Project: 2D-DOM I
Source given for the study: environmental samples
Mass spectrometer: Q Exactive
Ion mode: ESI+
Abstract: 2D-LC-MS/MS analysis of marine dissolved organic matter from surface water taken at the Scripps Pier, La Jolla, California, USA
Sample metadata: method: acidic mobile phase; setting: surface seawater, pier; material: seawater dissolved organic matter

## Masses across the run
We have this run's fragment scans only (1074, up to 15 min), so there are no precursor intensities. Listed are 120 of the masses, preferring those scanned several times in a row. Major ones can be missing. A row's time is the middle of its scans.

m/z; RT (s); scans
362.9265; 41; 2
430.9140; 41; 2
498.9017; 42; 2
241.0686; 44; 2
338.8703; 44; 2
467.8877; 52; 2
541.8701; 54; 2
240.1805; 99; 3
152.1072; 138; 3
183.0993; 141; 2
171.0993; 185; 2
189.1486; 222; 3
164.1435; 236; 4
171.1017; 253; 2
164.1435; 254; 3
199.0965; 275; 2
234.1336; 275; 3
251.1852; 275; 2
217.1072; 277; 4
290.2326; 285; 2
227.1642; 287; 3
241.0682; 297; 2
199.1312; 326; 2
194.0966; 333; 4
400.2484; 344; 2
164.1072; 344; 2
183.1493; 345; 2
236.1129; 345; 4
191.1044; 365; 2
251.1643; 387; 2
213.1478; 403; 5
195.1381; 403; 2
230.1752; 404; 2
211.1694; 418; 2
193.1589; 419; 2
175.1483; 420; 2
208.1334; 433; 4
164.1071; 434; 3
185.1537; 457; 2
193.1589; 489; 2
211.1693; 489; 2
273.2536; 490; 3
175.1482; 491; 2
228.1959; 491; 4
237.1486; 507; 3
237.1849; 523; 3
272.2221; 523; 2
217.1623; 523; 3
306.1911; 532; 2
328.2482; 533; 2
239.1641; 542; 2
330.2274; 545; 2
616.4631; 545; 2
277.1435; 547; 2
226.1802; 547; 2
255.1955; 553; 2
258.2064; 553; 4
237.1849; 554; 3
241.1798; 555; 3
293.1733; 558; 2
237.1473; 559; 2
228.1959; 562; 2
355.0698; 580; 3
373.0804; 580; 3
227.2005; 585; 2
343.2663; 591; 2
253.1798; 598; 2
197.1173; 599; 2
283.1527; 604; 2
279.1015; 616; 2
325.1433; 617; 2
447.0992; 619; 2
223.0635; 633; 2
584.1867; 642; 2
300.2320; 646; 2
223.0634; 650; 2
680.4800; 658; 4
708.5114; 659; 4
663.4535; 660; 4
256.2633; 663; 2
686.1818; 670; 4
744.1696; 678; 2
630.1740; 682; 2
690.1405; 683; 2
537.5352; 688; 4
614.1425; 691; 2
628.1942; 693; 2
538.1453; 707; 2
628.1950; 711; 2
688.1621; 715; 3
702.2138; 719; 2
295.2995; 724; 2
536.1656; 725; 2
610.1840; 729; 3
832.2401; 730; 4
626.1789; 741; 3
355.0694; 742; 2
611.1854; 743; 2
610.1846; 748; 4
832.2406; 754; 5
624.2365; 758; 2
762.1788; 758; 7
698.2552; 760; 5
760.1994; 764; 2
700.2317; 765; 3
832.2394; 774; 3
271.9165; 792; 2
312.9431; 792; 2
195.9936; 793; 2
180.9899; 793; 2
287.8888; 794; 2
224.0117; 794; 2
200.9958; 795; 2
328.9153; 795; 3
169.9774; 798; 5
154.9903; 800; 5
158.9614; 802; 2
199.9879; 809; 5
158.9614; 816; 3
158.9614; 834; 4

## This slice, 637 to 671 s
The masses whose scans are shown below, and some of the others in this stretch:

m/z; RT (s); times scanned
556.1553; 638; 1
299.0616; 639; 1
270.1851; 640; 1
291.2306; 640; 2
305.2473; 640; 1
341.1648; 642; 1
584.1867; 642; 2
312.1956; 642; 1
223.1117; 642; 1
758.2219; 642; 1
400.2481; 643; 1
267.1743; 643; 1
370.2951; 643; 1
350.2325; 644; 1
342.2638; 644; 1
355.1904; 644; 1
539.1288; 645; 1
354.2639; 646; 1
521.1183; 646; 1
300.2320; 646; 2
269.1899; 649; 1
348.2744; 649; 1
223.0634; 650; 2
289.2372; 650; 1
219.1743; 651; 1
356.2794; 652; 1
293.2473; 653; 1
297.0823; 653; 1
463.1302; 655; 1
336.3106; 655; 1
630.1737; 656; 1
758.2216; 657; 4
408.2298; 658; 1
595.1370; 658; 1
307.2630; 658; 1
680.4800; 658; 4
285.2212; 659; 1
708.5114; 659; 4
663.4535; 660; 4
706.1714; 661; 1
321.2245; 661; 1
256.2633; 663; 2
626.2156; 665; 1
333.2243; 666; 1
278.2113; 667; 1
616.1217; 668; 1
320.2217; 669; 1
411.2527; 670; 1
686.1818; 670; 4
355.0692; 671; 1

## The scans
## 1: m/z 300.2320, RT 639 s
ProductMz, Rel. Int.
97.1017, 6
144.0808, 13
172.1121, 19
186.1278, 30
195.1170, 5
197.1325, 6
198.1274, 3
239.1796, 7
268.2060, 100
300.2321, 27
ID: Ion C20H30NO+, likely [M+H]+ of C20H29NO; structure open.
Peaks:
97.1017 = C7H13+
144.0808 = C10H10N+
172.1121 = C12H14N+
186.1278 = C13H16N+
197.1325 = C15H17+
239.1796 = C18H23+
268.2060 = C19H26N+
300.2321 = C20H30NO+ (precursor)
Chance of each structure for C20H29NO [M+H]+:
CON=C1c2cc(C(C)C)ccc2C2(C)CCCC(C)(C)C12: 7%
CON=C1CC2C(C)CCCC2(C)c2ccc(C(C)C)cc21 (in silico): 4%
none of these: 89%

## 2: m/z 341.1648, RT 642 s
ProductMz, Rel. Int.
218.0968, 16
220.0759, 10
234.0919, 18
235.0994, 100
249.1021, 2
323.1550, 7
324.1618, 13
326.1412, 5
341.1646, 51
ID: The ion is C23H21N2O+.
Peaks:
218.0968 = C16H12N+
220.0759 = C15H10NO+
234.0919 = C16H12NO+
235.0994 = C16H13NO+•
323.1550 = C23H19N2+
324.1618 = C23H20N2+•
341.1646 = C23H21N2O+ (precursor)

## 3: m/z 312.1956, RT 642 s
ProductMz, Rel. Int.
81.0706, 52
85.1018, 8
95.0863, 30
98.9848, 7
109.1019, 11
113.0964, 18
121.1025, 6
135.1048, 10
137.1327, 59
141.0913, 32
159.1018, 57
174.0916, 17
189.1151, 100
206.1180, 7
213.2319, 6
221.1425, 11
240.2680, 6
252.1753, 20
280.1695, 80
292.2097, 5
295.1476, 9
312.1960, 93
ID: Ion formula probably C20H26NO2+.
Peaks:
81.0706 = C6H9+
85.1018 = C6H13+
95.0863 = C7H11+
109.1019 = C8H13+
113.0964 = C7H13O+
135.1048 = C9H13N+•
137.1327 = C10H17+
141.0913 = C8H13O2+
174.0916 = C11H12NO+
189.1151 = C12H15NO+•
206.1180 = C12H16NO2+
252.1753 = C18H22N+
280.1695 = C19H22NO+
312.1960 = C20H26NO2+ (precursor)

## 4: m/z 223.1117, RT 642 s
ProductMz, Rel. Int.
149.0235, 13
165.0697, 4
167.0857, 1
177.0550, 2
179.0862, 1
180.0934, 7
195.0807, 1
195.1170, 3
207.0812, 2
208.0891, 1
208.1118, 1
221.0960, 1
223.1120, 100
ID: Ion formula probably C16H15O+.
Peaks:
165.0697 = C13H9+
167.0857 = C13H11+
179.0862 = C14H11+
180.0934 = C14H12+•
195.0807 = C14H11O+
195.1170 = C15H15+
207.0812 = C15H11O+
223.1120 = C16H15O+ (precursor)

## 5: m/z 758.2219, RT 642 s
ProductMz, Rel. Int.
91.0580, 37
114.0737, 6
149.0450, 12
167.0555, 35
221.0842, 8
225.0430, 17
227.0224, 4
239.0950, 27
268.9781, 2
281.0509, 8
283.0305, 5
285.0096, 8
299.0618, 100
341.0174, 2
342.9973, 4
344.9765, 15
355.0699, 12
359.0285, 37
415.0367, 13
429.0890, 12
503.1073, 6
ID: Likely siloxane background ion.

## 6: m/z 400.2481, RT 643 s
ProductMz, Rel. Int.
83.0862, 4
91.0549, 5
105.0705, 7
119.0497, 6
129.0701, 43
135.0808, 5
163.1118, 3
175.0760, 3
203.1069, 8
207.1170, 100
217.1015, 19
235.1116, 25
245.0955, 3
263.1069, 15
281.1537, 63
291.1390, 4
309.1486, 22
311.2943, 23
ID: Ion C24H34NO4+, likely [M+NH4]+ of C24H30O4; structure open.
Peaks:
91.0549 = C7H7+
105.0705 = C8H9+
119.0497 = C8H7O+
129.0701 = C10H9+
135.0808 = C9H11O+
203.1069 = C13H15O2+
207.1170 = C16H15+
217.1015 = C17H13+
281.1537 = C19H21O2+

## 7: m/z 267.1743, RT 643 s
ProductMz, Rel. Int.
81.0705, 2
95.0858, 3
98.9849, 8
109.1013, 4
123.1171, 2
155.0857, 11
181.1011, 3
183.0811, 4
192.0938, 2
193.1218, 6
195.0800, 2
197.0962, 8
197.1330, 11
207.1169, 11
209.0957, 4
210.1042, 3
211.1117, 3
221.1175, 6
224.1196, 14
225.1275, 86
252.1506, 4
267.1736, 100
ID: The ion is C19H23O+.
Peaks:
109.1013 = C8H13+
155.0857 = C12H11+
183.0811 = C13H11O+
197.0962 = C14H13O+
197.1330 = C15H17+
207.1169 = C16H15+
209.0957 = C15H13O+
224.1196 = C16H16O+•
225.1275 = C16H17O+
267.1736 = C19H23O+ (precursor)

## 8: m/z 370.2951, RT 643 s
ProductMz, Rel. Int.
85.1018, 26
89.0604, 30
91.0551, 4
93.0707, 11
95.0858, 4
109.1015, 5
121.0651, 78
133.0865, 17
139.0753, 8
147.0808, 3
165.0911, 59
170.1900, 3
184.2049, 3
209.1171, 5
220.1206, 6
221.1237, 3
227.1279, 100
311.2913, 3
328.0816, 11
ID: Ion C21H40NO4+, likely [M+NH4]+ of C21H36O4; structure open. Class: Phenol ethers.
Peaks:
85.1018 = C6H13+
91.0551 = C7H7+
93.0707 = C7H9+
109.1015 = C8H13+
121.0651 = C8H9O+
139.0753 = C8H11O2+
165.0911 = C10H13O2+
227.1279 = C12H19O4+
Chance of each structure for C21H36O4 [M+NH4]+:
CCCCCCC(C)(C)c1ccc(OCCOCCOCCO)cc1: 29%
none of these: 71%

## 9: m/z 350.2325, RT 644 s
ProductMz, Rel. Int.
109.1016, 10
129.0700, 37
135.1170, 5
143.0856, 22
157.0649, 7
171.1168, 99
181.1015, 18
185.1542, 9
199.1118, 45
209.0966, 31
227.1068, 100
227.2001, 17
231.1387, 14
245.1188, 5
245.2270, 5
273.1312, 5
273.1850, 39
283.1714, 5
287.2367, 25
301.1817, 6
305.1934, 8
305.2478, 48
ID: Ion C20H32NO4+, likely [M+NH4]+ of C20H28O4; structure open.

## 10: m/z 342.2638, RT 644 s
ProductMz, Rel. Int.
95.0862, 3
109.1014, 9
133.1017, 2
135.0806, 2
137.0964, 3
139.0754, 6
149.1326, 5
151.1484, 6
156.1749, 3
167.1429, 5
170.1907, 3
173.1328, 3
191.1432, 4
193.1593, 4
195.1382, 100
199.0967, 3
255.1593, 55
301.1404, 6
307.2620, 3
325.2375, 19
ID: The ion is C19H36NO4+.
Peaks:
109.1014 = C8H13+
139.0754 = C8H11O2+
149.1326 = C11H17+
151.1484 = C11H19+
167.1429 = C11H19O+
195.1382 = C12H19O2+
255.1593 = C14H23O4+
325.2375 = C19H33O4+

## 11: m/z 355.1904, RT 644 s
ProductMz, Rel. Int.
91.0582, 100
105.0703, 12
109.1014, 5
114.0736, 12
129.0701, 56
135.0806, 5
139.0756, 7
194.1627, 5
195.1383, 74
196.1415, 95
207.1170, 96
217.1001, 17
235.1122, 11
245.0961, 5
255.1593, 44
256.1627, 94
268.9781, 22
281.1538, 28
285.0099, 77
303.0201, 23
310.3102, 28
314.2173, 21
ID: Ion C22H27O4+, likely [M+H]+ of C22H26O4; structure open. Much of the strong signal is not assigned to this ion.

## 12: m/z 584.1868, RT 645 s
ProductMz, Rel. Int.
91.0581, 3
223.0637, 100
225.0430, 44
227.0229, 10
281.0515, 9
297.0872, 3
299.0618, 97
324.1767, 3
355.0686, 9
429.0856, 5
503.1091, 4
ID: Likely siloxane background ion.

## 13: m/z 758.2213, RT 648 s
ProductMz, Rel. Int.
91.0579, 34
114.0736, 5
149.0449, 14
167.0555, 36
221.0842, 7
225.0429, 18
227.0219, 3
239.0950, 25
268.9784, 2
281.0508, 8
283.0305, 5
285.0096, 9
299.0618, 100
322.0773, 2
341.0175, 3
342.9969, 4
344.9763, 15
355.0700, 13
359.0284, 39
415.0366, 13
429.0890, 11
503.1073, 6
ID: Likely siloxane background ion.

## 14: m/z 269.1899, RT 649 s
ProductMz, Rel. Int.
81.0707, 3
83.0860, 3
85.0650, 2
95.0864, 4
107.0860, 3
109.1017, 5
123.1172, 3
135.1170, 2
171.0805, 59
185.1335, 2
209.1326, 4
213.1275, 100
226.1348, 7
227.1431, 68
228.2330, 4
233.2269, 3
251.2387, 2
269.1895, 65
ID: The ion is C19H25O+.
Peaks:
95.0864 = C7H11+
109.1017 = C8H13+
171.0805 = C12H11O+
209.1326 = C16H17+
213.1275 = C15H17O+
227.1431 = C16H19O+
269.1895 = C19H25O+ (precursor)
Chance of each structure for C19H24O [M+H]+:
CC1CCCC2(C)C1=CC(=O)c1cc(C(C)C)ccc12: 11%
none of these: 89%

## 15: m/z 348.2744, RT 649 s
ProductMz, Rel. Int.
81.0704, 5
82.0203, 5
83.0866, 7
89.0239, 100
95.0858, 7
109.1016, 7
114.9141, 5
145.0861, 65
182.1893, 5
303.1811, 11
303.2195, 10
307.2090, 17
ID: Ion C18H38NO5+, likely [M+NH4]+ of C18H34O5; structure open.
Peaks:
81.0704 = C6H9+
83.0866 = C6H11+
89.0239 = C3H5O3+
95.0858 = C7H11+
109.1016 = C8H13+
145.0861 = C7H13O3+

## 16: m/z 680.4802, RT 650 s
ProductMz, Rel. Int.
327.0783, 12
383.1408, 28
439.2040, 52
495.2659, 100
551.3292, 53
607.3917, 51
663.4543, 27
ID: Likely Tris(2,4-di-tert-butylphenyl)phosphate, CC(C)(C)c1ccc(OP(=O)(Oc2ccc(C(C)(C)C)cc2C(C)(C)C)Oc2ccc(C(C)(C)C)cc2C(C)(C)C)c(C(C)(C)C)c1 (C42H63O4P, [M+NH4]+). Class: Organic phosphoric acids and derivatives.
Peaks:
327.0783 = C18H16O4P+
383.1408 = C22H24O4P+
439.2040 = C26H32O4P+
495.2659 = C30H40O4P+
551.3292 = C34H48O4P+
607.3917 = C38H56O4P+
663.4543 = C42H64O4P+
Chance of each structure for C42H63O4P [M+NH4]+:
Tris(2,4-di-tert-butylphenyl)phosphate, CC(C)(C)c1ccc(OP(=O)(Oc2ccc(C(C)(C)C)cc2C(C)(C)C)Oc2ccc(C(C)(C)C)cc2C(C)(C)C)c(C(C)(C)C)c1: 84%
none of these: 16%

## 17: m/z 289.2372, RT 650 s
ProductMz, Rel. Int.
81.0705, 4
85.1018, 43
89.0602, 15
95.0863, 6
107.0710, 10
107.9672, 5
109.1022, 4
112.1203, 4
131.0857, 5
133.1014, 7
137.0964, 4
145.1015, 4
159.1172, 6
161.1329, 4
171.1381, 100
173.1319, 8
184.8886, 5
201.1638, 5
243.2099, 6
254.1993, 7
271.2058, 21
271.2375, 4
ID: Ion C16H33O4+, likely [M+H]+ of C16H32O4; structure open. Class: Fatty Acyls.
Peaks:
81.0705 = C6H9+
85.1018 = C6H13+
95.0863 = C7H11+
107.0710 = C4H11O3+
109.1022 = C8H13+
131.0857 = C10H11+
133.1014 = C10H13+
145.1015 = C11H13+
171.1381 = C10H19O2+
173.1319 = C13H17+
201.1638 = C15H21+

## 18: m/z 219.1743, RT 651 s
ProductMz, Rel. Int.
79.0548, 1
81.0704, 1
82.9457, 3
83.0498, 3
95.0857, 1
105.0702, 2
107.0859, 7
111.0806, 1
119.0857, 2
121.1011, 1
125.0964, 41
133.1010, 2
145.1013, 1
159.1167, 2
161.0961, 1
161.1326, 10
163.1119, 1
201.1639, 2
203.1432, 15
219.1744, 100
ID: Ion C15H23O+, likely [M+H]+ of C15H22O; structure open.
Peaks:
83.0498 = C5H7O+
105.0702 = C8H9+
107.0859 = C8H11+
119.0857 = C9H11+
125.0964 = C8H13O+
133.1010 = C10H13+
159.1167 = C12H15+
161.1326 = C12H17+
201.1639 = C15H21+
203.1432 = C14H19O+
219.1744 = C15H23O+ (precursor)
Chance of each structure for C15H22O [M+H]+:
Curlone, C=C1C=CC(C(C)CC(=O)C=C(C)C)CC1: 14%
none of these: 86%

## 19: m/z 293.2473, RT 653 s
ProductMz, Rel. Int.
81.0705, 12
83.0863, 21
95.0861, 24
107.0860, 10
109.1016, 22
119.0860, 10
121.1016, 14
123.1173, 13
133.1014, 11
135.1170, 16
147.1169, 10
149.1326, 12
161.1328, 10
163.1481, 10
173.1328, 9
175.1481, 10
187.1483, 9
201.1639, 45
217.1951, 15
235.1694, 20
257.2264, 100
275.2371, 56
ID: Ion C19H33O2+, likely [M+H]+ of C19H32O2; structure open.
Peaks:
81.0705 = C6H9+
83.0863 = C6H11+
95.0861 = C7H11+
107.0860 = C8H11+
109.1016 = C8H13+
119.0860 = C9H11+
121.1016 = C9H13+
123.1173 = C9H15+
133.1014 = C10H13+
135.1170 = C10H15+
147.1169 = C11H15+
149.1326 = C11H17+
161.1328 = C12H17+
163.1481 = C12H19+
175.1481 = C13H19+
217.1951 = C16H25+
235.1694 = C15H23O2+
257.2264 = C19H29+
275.2371 = C19H31O+

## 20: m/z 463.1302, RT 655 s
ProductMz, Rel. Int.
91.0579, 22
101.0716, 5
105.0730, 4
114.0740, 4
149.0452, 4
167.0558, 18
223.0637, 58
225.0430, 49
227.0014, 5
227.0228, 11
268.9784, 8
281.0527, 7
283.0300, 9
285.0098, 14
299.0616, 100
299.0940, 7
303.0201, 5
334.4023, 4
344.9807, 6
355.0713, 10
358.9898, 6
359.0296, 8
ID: Likely siloxane background ion.

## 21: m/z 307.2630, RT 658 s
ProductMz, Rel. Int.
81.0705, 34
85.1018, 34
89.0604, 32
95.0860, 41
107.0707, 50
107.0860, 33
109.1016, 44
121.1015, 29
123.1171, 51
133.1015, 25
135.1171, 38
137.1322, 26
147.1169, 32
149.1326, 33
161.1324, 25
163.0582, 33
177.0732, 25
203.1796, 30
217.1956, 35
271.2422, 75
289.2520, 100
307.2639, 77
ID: Ion C20H35O2+, likely [M+H]+ of C20H34O2; structure open.
Peaks:
81.0705 = C6H9+
85.1018 = C6H13+
95.0860 = C7H11+
107.0860 = C8H11+
109.1016 = C8H13+
121.1015 = C9H13+
123.1171 = C9H15+
133.1015 = C10H13+
135.1171 = C10H15+
137.1322 = C10H17+
147.1169 = C11H15+
149.1326 = C11H17+
161.1324 = C12H17+
203.1796 = C15H23+
217.1956 = C16H25+
271.2422 = C20H31+
289.2520 = C20H33O+
307.2639 = C20H35O2+ (precursor)

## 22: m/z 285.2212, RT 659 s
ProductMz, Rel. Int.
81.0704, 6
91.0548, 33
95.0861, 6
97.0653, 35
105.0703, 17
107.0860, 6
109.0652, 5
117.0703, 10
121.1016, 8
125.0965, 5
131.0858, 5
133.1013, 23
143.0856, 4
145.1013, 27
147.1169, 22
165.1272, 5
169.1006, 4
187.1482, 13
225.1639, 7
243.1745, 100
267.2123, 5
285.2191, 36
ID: The ion is C20H29O+. Class: Prenol lipids.
Peaks:
81.0704 = C6H9+
91.0548 = C7H7+
95.0861 = C7H11+
97.0653 = C6H9O+
105.0703 = C8H9+
107.0860 = C8H11+
109.0652 = C7H9O+
117.0703 = C9H9+
121.1016 = C9H13+
125.0965 = C8H13O+
131.0858 = C10H11+
133.1013 = C10H13+
143.0856 = C11H11+
145.1013 = C11H13+
147.1169 = C11H15+
165.1272 = C11H17O+
169.1006 = C13H13+
187.1482 = C14H19+
225.1639 = C17H21+
243.1745 = C17H23O+
285.2191 = C20H29O+ (precursor)

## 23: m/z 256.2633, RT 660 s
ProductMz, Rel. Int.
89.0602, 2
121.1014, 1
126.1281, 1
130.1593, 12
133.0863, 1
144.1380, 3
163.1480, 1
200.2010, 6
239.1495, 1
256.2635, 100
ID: Ion C16H34NO+, likely [M+H]+ of C16H33NO; structure open.
Peaks:
121.1014 = C9H13+
126.1281 = C8H16N+
130.1593 = C8H20N+
144.1380 = C8H18NO+
200.2010 = C12H26NO+
256.2635 = C16H34NO+ (precursor)

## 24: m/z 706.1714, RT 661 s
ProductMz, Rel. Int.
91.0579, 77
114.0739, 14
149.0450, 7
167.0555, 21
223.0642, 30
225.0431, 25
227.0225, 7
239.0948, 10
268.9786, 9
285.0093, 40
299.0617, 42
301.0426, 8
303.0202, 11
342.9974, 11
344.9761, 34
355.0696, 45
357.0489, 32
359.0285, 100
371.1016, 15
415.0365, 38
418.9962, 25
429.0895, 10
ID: Likely siloxane background ion.

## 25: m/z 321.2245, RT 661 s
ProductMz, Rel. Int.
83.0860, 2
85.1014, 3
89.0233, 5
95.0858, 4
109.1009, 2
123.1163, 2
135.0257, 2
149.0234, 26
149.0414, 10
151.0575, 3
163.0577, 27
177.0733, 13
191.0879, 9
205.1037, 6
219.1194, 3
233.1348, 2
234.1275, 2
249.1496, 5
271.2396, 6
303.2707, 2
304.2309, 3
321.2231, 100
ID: Small ions: 109.1009 C8H13+, 95.0858 C7H11+, 89.0233 C3H5O3+, 85.1014 C6H13+, 83.0860 C6H11+. No confident formula. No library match.

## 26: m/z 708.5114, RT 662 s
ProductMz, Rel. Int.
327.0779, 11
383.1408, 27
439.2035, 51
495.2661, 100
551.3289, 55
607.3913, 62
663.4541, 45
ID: Mass differences fit C2H7N to 663.4541. Ranked ion formulas (unconfirmed): C44H71NO4P+ 0.15. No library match.

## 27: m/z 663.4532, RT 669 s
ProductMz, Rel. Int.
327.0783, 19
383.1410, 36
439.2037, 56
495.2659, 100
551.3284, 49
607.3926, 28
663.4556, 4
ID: This mass peaks at the same time as that of scan 16, and the two masses fit one molecule, C42H63O4P, as [M+NH4]+ there and [M+H]+ here. Neutral formula C42H63O4P ([M+H]+); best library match Tris(2,4-di-tert-butylphenyl)phosphate, SMILES CC(C)(C)c1ccc(OP(=O)(Oc2ccc(C(C)(C)C)cc2C(C)(C)C)Oc2ccc(C(C)(C)C)cc2C(C)(C)C)c(C(C)(C)C)c1. Compound class: Organic phosphoric acids and derivatives.
Peaks:
383.1410 = C22H24O4P+
439.2037 = C26H32O4P+
495.2659 = C30H40O4P+
551.3284 = C34H48O4P+
607.3926 = C38H56O4P+
663.4556 = C42H64O4P+ (precursor)

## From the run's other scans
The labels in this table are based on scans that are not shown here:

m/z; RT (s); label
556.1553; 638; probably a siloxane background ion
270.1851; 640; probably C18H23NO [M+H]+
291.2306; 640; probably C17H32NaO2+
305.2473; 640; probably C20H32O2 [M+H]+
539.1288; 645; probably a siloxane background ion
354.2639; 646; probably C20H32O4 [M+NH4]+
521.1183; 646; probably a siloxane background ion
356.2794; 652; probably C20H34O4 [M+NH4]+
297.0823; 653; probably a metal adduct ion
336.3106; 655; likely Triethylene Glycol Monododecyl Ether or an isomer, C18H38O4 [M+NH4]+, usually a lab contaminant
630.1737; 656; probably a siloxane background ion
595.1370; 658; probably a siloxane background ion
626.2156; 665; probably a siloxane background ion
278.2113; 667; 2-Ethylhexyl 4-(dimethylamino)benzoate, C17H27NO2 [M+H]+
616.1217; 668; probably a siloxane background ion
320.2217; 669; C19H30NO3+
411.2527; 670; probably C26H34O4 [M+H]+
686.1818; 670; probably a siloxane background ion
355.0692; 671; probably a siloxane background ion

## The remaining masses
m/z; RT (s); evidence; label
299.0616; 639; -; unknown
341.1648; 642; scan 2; C23H21N2O+
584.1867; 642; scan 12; probably a siloxane background ion
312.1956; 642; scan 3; tentatively C20H26NO2+
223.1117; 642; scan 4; tentatively C16H15O+
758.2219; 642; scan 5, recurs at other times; probably a siloxane background ion (perhaps background, or a peak's tail)
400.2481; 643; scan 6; probably C24H30O4 [M+NH4]+
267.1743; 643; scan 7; C19H23O+
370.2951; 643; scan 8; probably C21H36O4 [M+NH4]+
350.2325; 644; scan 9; probably C20H28O4 [M+NH4]+
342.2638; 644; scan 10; C19H36NO4+
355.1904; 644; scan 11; probably C22H26O4 [M+H]+ (the spectrum may be mixed)
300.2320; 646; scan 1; probably C20H29NO [M+H]+
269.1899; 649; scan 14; C19H25O+
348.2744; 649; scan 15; probably C18H34O5 [M+NH4]+
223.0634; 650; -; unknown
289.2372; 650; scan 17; probably C16H32O4 [M+H]+
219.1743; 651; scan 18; probably C15H22O [M+H]+
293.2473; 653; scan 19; probably C19H32O2 [M+H]+
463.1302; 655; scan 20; probably a siloxane background ion
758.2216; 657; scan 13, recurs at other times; probably a siloxane background ion (perhaps background, or a peak's tail)
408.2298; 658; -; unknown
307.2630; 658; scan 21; probably C20H34O2 [M+H]+
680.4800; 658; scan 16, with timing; probably [M+NH4]+ of the molecule that gives 663.4535 (putatively Tris(2,4-di-tert-butylphenyl)phosphate), usually a lab contaminant
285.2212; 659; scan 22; C20H29O+
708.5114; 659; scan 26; unknown
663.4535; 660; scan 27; putatively Tris(2,4-di-tert-butylphenyl)phosphate, C42H63O4P [M+H]+, usually a lab contaminant
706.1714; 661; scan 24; probably a siloxane background ion
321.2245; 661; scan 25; unknown
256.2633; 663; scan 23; probably C16H33NO [M+H]+
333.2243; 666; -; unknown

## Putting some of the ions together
- At 660 s, 2 masses probably come from one molecule, putatively Tris(2,4-di-tert-butylphenyl)phosphate (C42H63O4P), usually a lab contaminant: 663.4535 [M+H]+ and 680.4800 [M+NH4]+.